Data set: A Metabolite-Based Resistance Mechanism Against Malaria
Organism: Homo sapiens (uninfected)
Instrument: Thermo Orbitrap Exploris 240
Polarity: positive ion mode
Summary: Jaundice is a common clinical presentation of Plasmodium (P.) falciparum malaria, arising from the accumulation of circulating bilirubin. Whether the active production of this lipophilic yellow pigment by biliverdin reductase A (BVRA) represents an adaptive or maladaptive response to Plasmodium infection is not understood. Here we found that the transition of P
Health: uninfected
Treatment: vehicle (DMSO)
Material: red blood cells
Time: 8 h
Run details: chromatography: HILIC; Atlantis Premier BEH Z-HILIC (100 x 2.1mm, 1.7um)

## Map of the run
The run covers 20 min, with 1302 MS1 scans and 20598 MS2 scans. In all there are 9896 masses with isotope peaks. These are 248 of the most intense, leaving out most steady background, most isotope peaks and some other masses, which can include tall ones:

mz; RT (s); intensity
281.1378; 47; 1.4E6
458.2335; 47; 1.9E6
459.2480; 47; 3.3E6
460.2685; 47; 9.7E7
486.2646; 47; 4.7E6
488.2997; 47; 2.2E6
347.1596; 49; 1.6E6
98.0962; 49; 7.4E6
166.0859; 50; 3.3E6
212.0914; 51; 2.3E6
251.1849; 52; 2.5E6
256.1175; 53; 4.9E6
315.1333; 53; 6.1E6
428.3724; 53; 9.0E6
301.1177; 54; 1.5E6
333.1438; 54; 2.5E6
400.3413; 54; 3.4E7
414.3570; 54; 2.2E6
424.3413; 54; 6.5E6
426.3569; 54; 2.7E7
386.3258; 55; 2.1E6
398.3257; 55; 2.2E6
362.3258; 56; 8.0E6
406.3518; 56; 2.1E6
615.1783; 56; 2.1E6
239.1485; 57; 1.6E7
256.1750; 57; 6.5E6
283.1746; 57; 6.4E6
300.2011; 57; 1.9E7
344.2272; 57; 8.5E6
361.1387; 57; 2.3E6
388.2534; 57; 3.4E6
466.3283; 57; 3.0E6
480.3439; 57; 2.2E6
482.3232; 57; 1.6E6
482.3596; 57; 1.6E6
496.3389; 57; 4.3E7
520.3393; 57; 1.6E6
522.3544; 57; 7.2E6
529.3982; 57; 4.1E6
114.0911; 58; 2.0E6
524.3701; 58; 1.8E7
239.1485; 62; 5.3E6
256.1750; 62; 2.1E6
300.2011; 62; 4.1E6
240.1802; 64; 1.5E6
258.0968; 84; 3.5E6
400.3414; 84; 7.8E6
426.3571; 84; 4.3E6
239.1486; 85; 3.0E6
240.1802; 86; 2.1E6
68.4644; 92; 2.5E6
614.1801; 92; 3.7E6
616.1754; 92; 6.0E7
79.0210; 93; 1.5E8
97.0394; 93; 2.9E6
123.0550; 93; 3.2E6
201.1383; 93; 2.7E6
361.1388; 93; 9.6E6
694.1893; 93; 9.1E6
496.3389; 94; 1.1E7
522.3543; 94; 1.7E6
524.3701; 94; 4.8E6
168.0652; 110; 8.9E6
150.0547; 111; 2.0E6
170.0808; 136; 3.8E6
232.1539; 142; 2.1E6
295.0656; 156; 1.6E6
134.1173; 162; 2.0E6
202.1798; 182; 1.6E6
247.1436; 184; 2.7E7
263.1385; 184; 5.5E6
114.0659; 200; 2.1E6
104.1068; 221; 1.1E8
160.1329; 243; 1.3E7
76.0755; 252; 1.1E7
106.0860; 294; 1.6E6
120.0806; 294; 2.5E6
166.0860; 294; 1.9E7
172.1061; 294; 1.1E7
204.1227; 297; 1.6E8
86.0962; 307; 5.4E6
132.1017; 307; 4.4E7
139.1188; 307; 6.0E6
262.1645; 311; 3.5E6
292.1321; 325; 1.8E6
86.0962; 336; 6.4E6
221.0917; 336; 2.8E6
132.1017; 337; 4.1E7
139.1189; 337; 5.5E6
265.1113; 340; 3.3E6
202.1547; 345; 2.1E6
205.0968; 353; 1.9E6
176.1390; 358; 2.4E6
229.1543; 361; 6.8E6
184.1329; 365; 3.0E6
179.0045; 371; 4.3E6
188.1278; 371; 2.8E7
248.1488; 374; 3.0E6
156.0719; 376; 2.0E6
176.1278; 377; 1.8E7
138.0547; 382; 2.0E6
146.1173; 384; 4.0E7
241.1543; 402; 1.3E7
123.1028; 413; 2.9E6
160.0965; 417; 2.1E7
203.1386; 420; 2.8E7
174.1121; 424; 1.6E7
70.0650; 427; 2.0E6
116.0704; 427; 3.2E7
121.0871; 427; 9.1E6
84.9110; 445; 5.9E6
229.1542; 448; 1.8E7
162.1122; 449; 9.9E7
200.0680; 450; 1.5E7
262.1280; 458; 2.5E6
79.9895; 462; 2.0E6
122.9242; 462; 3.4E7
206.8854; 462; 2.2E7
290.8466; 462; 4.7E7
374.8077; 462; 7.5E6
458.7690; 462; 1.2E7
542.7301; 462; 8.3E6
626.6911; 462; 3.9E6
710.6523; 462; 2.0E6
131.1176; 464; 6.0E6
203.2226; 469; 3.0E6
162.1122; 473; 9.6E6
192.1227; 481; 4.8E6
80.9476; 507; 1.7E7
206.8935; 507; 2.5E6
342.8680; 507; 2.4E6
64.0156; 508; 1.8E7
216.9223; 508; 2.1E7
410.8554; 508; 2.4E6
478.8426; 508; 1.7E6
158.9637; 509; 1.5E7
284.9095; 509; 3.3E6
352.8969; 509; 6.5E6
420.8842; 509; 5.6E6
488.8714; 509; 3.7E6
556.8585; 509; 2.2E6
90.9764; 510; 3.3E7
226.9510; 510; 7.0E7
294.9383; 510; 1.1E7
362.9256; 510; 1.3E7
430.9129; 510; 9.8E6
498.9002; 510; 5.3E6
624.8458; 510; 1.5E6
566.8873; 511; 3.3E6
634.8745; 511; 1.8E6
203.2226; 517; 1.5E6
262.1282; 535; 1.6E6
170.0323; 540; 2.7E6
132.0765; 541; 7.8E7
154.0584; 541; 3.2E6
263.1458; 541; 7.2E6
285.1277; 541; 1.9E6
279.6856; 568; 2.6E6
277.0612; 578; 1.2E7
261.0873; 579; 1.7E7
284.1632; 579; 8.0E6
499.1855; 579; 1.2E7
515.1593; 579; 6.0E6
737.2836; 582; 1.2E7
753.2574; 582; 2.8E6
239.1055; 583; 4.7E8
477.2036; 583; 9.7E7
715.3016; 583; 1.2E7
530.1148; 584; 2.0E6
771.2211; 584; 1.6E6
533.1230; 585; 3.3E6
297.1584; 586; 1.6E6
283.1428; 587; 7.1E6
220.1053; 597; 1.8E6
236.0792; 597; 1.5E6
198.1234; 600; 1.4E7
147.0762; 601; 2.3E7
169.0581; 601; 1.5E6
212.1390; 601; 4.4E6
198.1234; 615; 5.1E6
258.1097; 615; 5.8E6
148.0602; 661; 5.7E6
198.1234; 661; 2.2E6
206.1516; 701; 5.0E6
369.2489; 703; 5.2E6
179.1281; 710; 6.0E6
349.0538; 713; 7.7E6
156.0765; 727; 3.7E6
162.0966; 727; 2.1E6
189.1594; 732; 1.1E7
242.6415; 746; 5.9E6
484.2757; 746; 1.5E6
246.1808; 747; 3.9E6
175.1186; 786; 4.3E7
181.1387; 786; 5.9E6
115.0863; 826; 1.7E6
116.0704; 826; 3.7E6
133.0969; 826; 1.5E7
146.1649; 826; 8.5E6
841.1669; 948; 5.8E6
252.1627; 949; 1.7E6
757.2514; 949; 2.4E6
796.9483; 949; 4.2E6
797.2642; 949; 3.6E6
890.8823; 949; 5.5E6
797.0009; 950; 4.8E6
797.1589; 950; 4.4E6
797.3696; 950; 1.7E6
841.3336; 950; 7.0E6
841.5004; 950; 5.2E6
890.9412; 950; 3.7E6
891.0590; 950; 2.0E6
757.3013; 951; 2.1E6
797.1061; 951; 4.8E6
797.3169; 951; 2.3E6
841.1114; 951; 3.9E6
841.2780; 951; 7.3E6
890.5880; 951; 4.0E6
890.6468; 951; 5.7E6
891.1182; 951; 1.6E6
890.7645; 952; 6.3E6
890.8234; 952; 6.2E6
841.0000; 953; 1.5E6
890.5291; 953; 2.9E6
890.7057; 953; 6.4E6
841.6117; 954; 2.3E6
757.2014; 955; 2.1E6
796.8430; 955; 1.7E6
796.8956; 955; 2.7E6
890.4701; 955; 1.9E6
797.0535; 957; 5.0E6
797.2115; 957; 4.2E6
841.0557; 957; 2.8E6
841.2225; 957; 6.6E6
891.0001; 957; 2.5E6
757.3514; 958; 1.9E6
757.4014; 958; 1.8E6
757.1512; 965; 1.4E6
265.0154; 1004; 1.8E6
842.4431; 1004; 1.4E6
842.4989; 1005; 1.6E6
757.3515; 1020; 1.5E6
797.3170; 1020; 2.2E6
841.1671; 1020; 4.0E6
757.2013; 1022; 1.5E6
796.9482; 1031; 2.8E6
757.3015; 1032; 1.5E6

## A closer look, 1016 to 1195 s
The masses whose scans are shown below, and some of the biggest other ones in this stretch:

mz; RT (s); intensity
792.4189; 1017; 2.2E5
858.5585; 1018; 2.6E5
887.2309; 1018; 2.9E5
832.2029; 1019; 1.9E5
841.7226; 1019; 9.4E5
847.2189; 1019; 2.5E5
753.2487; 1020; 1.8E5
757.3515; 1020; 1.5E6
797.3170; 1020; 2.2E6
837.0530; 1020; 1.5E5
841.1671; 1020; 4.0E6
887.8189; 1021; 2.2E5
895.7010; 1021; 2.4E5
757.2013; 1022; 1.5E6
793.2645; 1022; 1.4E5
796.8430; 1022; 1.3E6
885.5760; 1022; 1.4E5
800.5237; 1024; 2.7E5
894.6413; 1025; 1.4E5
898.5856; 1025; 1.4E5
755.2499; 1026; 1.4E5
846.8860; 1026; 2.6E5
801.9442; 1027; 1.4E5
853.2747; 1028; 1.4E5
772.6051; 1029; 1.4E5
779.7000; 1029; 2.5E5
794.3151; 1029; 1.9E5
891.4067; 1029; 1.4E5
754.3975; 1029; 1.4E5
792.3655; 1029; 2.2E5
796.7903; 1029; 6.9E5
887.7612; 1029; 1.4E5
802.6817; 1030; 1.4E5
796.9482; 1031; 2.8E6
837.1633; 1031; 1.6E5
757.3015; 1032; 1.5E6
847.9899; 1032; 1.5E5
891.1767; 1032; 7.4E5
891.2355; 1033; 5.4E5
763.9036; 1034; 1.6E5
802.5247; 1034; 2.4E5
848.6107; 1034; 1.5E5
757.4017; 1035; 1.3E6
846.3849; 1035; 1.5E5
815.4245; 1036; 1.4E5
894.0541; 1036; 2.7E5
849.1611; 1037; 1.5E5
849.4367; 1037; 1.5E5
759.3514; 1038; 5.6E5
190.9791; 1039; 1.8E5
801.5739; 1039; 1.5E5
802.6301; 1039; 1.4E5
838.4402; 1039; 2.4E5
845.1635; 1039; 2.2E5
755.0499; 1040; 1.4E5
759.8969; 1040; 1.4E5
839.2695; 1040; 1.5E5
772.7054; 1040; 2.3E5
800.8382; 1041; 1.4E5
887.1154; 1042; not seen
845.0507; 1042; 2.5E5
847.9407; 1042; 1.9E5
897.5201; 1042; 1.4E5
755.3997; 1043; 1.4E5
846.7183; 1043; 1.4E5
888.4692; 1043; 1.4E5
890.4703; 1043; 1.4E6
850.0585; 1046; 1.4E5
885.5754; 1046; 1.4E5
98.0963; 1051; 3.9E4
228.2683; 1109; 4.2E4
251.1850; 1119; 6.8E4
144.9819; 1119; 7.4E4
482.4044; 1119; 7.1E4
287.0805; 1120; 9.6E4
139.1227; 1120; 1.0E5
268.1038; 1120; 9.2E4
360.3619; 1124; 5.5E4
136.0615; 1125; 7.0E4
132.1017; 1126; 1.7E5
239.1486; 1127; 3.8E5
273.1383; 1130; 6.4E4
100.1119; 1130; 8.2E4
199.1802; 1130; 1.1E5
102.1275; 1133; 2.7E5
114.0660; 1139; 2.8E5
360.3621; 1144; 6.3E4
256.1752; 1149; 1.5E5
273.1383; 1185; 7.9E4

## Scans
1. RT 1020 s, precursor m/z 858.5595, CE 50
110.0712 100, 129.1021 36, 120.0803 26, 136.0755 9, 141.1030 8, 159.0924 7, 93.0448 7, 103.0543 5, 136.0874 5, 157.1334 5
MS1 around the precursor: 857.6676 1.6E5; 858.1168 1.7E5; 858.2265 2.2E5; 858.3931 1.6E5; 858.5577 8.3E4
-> Small ions: 136.0755 C8H10NO+, 129.1021 C6H13N2O+, 120.0803 C8H10N+, 110.0712 C5H8N3+, 93.0448 C5H5N2+. Possible markers: 120.0803 (phenylalanine immonium), 110.0712 (histidine immonium). The spectrum may be mixed.

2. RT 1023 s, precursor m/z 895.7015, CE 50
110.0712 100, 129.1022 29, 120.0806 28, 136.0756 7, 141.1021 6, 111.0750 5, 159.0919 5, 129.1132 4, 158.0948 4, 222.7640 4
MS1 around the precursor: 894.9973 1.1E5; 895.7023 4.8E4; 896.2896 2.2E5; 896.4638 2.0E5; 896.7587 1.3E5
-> Small ions: 141.1021 C7H13N2O+, 136.0756 C8H10NO+, 129.1022 C6H13N2O+, 120.0806 C8H10N+, 110.0712 C5H8N3+. Possible markers: 120.0806 (phenylalanine immonium), 110.0712 (histidine immonium). The spectrum may be mixed.

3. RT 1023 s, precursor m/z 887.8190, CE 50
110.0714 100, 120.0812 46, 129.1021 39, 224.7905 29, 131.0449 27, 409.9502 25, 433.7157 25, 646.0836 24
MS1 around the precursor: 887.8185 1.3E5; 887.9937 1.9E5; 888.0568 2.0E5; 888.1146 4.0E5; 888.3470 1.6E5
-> Small ions: 129.1021 C6H13N2O+, 110.0714 C5H8N3+. Possible markers: 110.0714 (histidine immonium). The spectrum may be mixed.

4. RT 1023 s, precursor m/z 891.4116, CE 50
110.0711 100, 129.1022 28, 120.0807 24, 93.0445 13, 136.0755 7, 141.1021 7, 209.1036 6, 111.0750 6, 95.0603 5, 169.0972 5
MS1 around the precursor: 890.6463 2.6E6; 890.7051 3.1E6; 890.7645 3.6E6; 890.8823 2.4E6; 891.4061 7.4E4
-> Small ions: 136.0755 C8H10NO+, 129.1022 C6H13N2O+, 120.0807 C8H10N+, 110.0711 C5H8N3+, 93.0445 C5H5N2+. Possible markers: 120.0807 (phenylalanine immonium), 110.0711 (histidine immonium). The spectrum may be mixed.

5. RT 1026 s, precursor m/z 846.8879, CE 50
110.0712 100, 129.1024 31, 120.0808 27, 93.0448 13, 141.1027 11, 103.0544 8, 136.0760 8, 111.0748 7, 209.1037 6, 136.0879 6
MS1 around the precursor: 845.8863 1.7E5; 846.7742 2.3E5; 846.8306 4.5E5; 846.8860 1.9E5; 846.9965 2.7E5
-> Small ions: 129.1024 C6H13N2O+, 120.0808 C8H10N+, 110.0712 C5H8N3+, 103.0544 C8H7+, 93.0448 C5H5N2+. Possible markers: 120.0808 (phenylalanine immonium), 110.0712 (histidine immonium). The spectrum may be mixed.

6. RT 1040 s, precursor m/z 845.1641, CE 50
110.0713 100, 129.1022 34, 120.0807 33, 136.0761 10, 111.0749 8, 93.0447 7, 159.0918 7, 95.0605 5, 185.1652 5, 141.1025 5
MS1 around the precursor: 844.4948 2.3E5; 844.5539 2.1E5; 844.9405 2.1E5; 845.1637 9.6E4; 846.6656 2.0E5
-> Small ions: 159.0918 C10H11N2+, 129.1022 C6H13N2O+, 120.0807 C8H10N+, 110.0713 C5H8N3+, 93.0447 C5H5N2+. Possible markers: 120.0807 (phenylalanine immonium), 110.0713 (histidine immonium). The spectrum may be mixed.

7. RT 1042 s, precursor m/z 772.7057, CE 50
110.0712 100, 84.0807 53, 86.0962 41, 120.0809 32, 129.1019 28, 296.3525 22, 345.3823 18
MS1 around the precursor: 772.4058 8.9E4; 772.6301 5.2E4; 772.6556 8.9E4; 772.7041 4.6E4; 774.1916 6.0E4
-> Small ions: 129.1019 C6H13N2O+, 120.0809 C8H10N+, 110.0712 C5H8N3+, 86.0962 C5H12N+, 84.0807 C5H10N+. Possible markers: 120.0809 (phenylalanine immonium), 110.0712 (histidine immonium), 86.0962 (leucine or isoleucine immonium). The spectrum may be mixed.

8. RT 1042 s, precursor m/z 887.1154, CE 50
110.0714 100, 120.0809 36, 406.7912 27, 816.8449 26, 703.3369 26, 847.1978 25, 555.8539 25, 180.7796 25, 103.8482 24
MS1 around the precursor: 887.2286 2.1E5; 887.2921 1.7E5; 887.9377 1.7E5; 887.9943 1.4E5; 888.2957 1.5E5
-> Small ions: 120.0809 C8H10N+, 110.0714 C5H8N3+. Possible markers: 120.0809 (phenylalanine immonium), 110.0714 (histidine immonium).

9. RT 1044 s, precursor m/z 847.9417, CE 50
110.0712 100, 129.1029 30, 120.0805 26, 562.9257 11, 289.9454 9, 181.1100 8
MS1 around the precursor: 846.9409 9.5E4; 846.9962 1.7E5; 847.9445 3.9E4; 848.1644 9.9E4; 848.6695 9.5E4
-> Small ions: 120.0805 C8H10N+, 110.0712 C5H8N3+. Possible markers: 120.0805 (phenylalanine immonium), 110.0712 (histidine immonium). The spectrum may be mixed.

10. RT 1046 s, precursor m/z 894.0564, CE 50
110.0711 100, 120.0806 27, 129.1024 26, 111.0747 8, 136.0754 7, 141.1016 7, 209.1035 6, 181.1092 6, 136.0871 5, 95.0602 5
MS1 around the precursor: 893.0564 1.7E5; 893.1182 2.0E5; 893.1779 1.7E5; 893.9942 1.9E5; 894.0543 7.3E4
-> Small ions: 136.0871 C7H10N3+, 136.0754 C8H10NO+, 129.1024 C6H13N2O+, 120.0806 C8H10N+, 110.0711 C5H8N3+. Possible markers: 120.0806 (phenylalanine immonium), 110.0711 (histidine immonium). The spectrum may be mixed.

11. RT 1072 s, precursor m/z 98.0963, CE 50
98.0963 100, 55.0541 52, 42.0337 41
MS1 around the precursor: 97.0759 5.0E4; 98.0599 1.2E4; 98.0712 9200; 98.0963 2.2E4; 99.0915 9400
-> Ion formula C6H12N+; adduct and structure open. This ion alone may not settle the call.

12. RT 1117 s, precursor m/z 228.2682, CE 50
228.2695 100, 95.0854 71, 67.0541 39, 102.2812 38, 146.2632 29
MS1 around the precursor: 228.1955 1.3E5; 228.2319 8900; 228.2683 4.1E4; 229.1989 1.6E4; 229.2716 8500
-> Ion formula C15H34N+; adduct and structure open. The spectrum may be mixed.

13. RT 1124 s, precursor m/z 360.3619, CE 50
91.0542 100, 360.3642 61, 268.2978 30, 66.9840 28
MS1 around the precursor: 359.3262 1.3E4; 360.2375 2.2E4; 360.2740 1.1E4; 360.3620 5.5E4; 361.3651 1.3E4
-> Tentatively Cetalkonium, CCCCCCCCCCCCCCCC[N+](C)(C)Cc1ccccc1 or a related isomer (C25H46N, [M]+). Likely class: Benzene and substituted derivatives. This scan alone may not settle the call. The spectrum may be mixed.
Ranked candidates for C25H46N [M]+:
  Cetalkonium, CCCCCCCCCCCCCCCC[N+](C)(C)Cc1ccccc1, p=44%
  something else, p=56%

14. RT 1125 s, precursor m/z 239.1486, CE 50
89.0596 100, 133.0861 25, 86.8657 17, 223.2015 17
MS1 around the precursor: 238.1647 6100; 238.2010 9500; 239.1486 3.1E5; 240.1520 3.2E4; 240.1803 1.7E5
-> Tentatively pentaethylene glycol, OCCOCCOCCOCCOCCO (C10H22O6, [M+H]+).
Ranked candidates for C10H22O6 [M+H]+:
  pentaethylene glycol, OCCOCCOCCOCCOCCO, p=57%
  something else, p=43%

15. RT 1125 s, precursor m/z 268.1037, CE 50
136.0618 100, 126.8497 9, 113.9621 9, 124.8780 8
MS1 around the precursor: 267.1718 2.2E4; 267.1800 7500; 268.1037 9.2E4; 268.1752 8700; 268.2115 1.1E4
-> Tentative composition C10H14N5O4+.
Ranked candidates for C10H13N5O4 [M+H]+:
  2-(hydroxymethyl)-5-(2-imino-1H-purin-9-yl)oxolane-3,4-diol, N=c1nc2c(c[nH]1)ncn2C1OC(CO)C(O)C1O, p=21%
  Adenosine, Nc1ncnc2c1ncn2C1OC(CO)C(O)C1O, p=4%
  2-(6-aminopurin-9-yl)oxane-3,4,5-triol, Nc1ncnc2c1ncn2C1OCC(O)C(O)C1O, p=4%
  something else, p=71%

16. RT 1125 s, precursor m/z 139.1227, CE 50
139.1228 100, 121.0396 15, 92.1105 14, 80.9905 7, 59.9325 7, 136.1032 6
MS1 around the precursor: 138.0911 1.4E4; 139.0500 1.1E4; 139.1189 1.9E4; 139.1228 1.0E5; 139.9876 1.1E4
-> Tentative composition C8H15N2+.

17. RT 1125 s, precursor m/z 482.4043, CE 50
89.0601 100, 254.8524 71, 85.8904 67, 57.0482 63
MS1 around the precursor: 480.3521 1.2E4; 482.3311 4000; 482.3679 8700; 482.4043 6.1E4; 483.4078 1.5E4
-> Tentative composition C25H56NO7+. This scan alone may not settle the call. Some main peaks are unassigned, so the spectrum may be mixed.

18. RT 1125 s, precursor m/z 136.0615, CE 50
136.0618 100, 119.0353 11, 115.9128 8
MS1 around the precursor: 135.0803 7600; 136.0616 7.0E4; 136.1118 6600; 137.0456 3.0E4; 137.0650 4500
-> Ion formula C5H6N5+; adduct and structure open. This scan alone may not settle the call.

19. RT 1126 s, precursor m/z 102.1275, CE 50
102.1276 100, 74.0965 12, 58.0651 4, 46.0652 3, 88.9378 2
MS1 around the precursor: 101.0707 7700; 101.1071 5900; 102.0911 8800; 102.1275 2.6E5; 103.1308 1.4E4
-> Likely Triethylamine, CCN(CC)CC (C6H15N, [M+H]+). Likely class: Organonitrogen compounds.
Ranked candidates for C6H15N [M+H]+:
  Triethylamine, CCN(CC)CC, p=71%
  something else, p=29%

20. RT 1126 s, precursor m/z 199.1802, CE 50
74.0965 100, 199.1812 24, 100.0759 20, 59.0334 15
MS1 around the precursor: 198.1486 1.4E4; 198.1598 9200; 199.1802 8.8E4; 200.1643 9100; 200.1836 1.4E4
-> C11H23N2O+; most likely C11H22N2O as [M+H]+. No structure assigned. Likely class: Organic carbonic acids and derivatives.
Ranked candidates for C11H22N2O [M+H]+:
  3-cyclohexyl-1,1-diethylurea, CCN(CC)C(=O)NC1CCCCC1, p=44%
  something else, p=56%

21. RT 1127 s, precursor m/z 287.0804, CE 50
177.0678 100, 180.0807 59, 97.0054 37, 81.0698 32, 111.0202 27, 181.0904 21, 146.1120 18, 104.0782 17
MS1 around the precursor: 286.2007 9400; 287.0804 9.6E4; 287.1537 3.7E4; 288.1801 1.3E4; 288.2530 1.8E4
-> Peaks explained: 177.0678 C7H14O3P+, 111.0202 C2H8O3P+, 97.0054 CH6O3P+, 81.0698 C6H9+. Tentative composition C9H21O6P2+.
Ranked candidates for C9H20O6P2 [M+H]+:
  CCC1(COP(C)(=O)OC)COP(C)(=O)OC1, p=27%
  something else, p=73%

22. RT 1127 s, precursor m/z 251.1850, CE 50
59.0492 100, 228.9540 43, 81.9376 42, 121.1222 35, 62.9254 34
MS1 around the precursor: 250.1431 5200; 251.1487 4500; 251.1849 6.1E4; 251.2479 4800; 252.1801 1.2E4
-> Tentative composition C12H27O5+. This scan alone may not settle the call. Some main peaks are unassigned, so the spectrum may be mixed.

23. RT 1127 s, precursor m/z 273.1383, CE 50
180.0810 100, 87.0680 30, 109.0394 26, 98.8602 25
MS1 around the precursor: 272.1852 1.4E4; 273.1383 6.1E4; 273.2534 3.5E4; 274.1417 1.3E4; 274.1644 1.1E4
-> Tentative composition C19H17N2+. This scan alone may not settle the call.
Ranked candidates for C19H16N2 [M+H]+:
  N,N'-diphenylbenzenecarboximidamide, c1ccc(N=C(Nc2ccccc2)c2ccccc2)cc1, p=10%
  something else, p=90%

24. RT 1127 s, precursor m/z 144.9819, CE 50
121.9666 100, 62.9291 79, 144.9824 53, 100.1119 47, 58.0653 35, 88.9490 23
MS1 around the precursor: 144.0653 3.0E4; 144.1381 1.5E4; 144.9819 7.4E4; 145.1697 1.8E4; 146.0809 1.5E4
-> Reads as inorganic or metal-containing ion.

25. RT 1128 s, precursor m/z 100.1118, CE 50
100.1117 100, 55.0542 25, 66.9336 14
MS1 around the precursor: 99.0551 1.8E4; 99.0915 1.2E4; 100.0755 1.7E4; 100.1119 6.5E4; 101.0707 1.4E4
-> Ion formula C6H14N+; adduct and structure open. This scan alone may not settle the call.

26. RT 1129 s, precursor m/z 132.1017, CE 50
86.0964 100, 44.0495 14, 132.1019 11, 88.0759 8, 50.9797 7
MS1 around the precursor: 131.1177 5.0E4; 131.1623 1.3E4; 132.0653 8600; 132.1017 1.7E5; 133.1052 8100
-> C6H14NO2+; most likely C6H13NO2 as [M+H]+. No structure assigned. Likely class: Carboxylic acids and derivatives.
Ranked candidates for C6H13NO2 [M+H]+:
  Leucine, CC(C)CC(N)C(=O)O, p=18%
  something else, p=82%

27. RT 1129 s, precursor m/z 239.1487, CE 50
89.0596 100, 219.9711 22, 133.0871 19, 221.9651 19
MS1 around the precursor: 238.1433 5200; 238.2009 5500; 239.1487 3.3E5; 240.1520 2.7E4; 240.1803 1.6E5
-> Tentatively pentaethylene glycol, OCCOCCOCCOCCOCCO (C10H22O6, [M+H]+).
Ranked candidates for C10H22O6 [M+H]+:
  pentaethylene glycol, OCCOCCOCCOCCOCCO, p=59%
  something else, p=41%

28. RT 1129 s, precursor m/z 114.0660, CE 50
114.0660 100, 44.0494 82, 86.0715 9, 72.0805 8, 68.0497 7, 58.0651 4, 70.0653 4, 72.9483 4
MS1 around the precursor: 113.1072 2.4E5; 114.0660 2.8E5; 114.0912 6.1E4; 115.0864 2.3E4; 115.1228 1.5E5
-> Likely Creatinine, CN1CC(=O)NC1=N (C4H7N3O, [M+H]+). Likely class: Carboxylic acids and derivatives.
Ranked candidates for C4H7N3O [M+H]+:
  Creatinine, CN1CC(=O)NC1=N, p=86%
  something else, p=14%

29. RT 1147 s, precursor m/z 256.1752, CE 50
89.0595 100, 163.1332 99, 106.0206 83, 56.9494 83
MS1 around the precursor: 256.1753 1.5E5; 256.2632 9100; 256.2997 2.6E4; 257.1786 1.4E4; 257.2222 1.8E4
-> Ion formula C10H26NO6+; adduct and structure open. This ion alone may not settle the call.

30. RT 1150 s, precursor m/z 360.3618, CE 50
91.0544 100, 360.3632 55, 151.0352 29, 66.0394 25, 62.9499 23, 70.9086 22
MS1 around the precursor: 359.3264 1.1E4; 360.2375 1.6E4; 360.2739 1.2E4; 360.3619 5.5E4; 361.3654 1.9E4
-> Ion formula C25H46N+; adduct and structure open. Likely class: Benzene and substituted derivatives.

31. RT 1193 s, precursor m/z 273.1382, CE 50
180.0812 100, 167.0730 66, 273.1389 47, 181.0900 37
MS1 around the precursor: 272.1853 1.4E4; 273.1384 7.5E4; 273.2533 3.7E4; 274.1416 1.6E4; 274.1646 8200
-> Ion formula C19H17N2+; adduct and structure open.

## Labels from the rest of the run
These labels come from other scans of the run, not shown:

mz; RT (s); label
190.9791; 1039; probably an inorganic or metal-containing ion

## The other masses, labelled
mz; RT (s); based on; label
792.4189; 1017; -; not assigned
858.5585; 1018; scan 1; not assigned
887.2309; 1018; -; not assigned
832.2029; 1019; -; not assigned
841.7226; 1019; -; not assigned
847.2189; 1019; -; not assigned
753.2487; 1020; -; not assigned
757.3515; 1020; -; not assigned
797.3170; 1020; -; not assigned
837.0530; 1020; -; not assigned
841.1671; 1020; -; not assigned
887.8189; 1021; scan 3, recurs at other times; not assigned (perhaps background, or a peak's tail)
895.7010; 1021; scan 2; not assigned
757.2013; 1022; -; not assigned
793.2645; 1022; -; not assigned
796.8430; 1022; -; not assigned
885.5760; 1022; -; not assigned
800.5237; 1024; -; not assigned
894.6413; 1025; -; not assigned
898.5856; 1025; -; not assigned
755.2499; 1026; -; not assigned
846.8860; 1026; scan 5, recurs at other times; not assigned (perhaps background, or a peak's tail)
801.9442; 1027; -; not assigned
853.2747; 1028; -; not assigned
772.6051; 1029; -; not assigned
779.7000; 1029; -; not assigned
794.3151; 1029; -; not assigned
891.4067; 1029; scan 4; not assigned
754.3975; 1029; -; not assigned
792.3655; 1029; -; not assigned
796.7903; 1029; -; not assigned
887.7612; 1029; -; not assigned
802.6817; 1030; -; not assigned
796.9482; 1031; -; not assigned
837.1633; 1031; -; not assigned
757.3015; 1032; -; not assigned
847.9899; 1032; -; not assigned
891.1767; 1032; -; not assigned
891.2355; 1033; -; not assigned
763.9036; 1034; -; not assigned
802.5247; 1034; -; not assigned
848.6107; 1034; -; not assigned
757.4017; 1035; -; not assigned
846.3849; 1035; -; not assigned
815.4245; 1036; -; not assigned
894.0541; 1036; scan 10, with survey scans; probably an isotope peak of 893.0573
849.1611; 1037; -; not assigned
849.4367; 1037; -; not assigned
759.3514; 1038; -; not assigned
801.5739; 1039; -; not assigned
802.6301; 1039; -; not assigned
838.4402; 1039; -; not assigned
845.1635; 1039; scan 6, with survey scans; probably an isotope peak of 844.8298
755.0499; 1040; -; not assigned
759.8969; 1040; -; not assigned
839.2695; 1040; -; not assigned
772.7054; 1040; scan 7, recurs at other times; not assigned (perhaps background, or a peak's tail)
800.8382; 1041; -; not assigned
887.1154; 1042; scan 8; not assigned
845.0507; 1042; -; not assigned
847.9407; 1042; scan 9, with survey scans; probably an isotope peak of 847.6085
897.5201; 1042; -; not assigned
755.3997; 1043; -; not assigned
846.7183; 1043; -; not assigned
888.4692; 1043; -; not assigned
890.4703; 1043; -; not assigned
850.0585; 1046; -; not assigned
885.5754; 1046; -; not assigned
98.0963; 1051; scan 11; probably C6H12N+
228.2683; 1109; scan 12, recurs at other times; probably C15H34N+ (the spectrum may be mixed) (perhaps background, or a peak's tail)
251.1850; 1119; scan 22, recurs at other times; tentatively C12H27O5+ (the spectrum may be mixed) (perhaps background, or a peak's tail)
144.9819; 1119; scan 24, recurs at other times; probably an inorganic or metal-containing ion (perhaps background, or a peak's tail)
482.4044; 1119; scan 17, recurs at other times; tentatively C25H56NO7+ (the spectrum may be mixed) (perhaps background, or a peak's tail)
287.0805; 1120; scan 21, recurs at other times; tentatively C9H21O6P2+ (perhaps background, or a peak's tail)
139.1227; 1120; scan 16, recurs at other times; tentatively C8H15N2+ (perhaps background, or a peak's tail)
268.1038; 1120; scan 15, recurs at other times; tentatively C10H14N5O4+ (perhaps background, or a peak's tail)
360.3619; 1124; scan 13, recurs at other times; tentatively Cetalkonium or an isomer, C25H46N [M]+ (the spectrum may be mixed), usually a lab contaminant (perhaps background, or a peak's tail)
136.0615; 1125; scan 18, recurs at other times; probably C5H6N5+ (perhaps background, or a peak's tail)
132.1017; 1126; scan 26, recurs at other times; probably C6H13NO2 [M+H]+ (perhaps background, or a peak's tail)
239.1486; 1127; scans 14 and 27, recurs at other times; tentatively pentaethylene glycol, C10H22O6 [M+H]+, usually a lab contaminant (perhaps background, or a peak's tail)
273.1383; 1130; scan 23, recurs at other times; tentatively C19H17N2+ (perhaps background, or a peak's tail)
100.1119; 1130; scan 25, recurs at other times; probably C6H14N+ (perhaps background, or a peak's tail)
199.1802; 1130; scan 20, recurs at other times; probably C11H22N2O [M+H]+ (perhaps background, or a peak's tail)
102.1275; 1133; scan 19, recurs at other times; likely Triethylamine, C6H15N [M+H]+, usually a lab contaminant (perhaps background, or a peak's tail)
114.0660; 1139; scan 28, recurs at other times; likely Creatinine, C4H7N3O [M+H]+ (perhaps background, or a peak's tail)
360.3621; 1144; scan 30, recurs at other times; C25H46N+ (perhaps background, or a peak's tail)
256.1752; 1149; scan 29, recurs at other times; probably C10H26NO6+ (perhaps background, or a peak's tail)
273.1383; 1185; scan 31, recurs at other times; C19H17N2+ (perhaps background, or a peak's tail)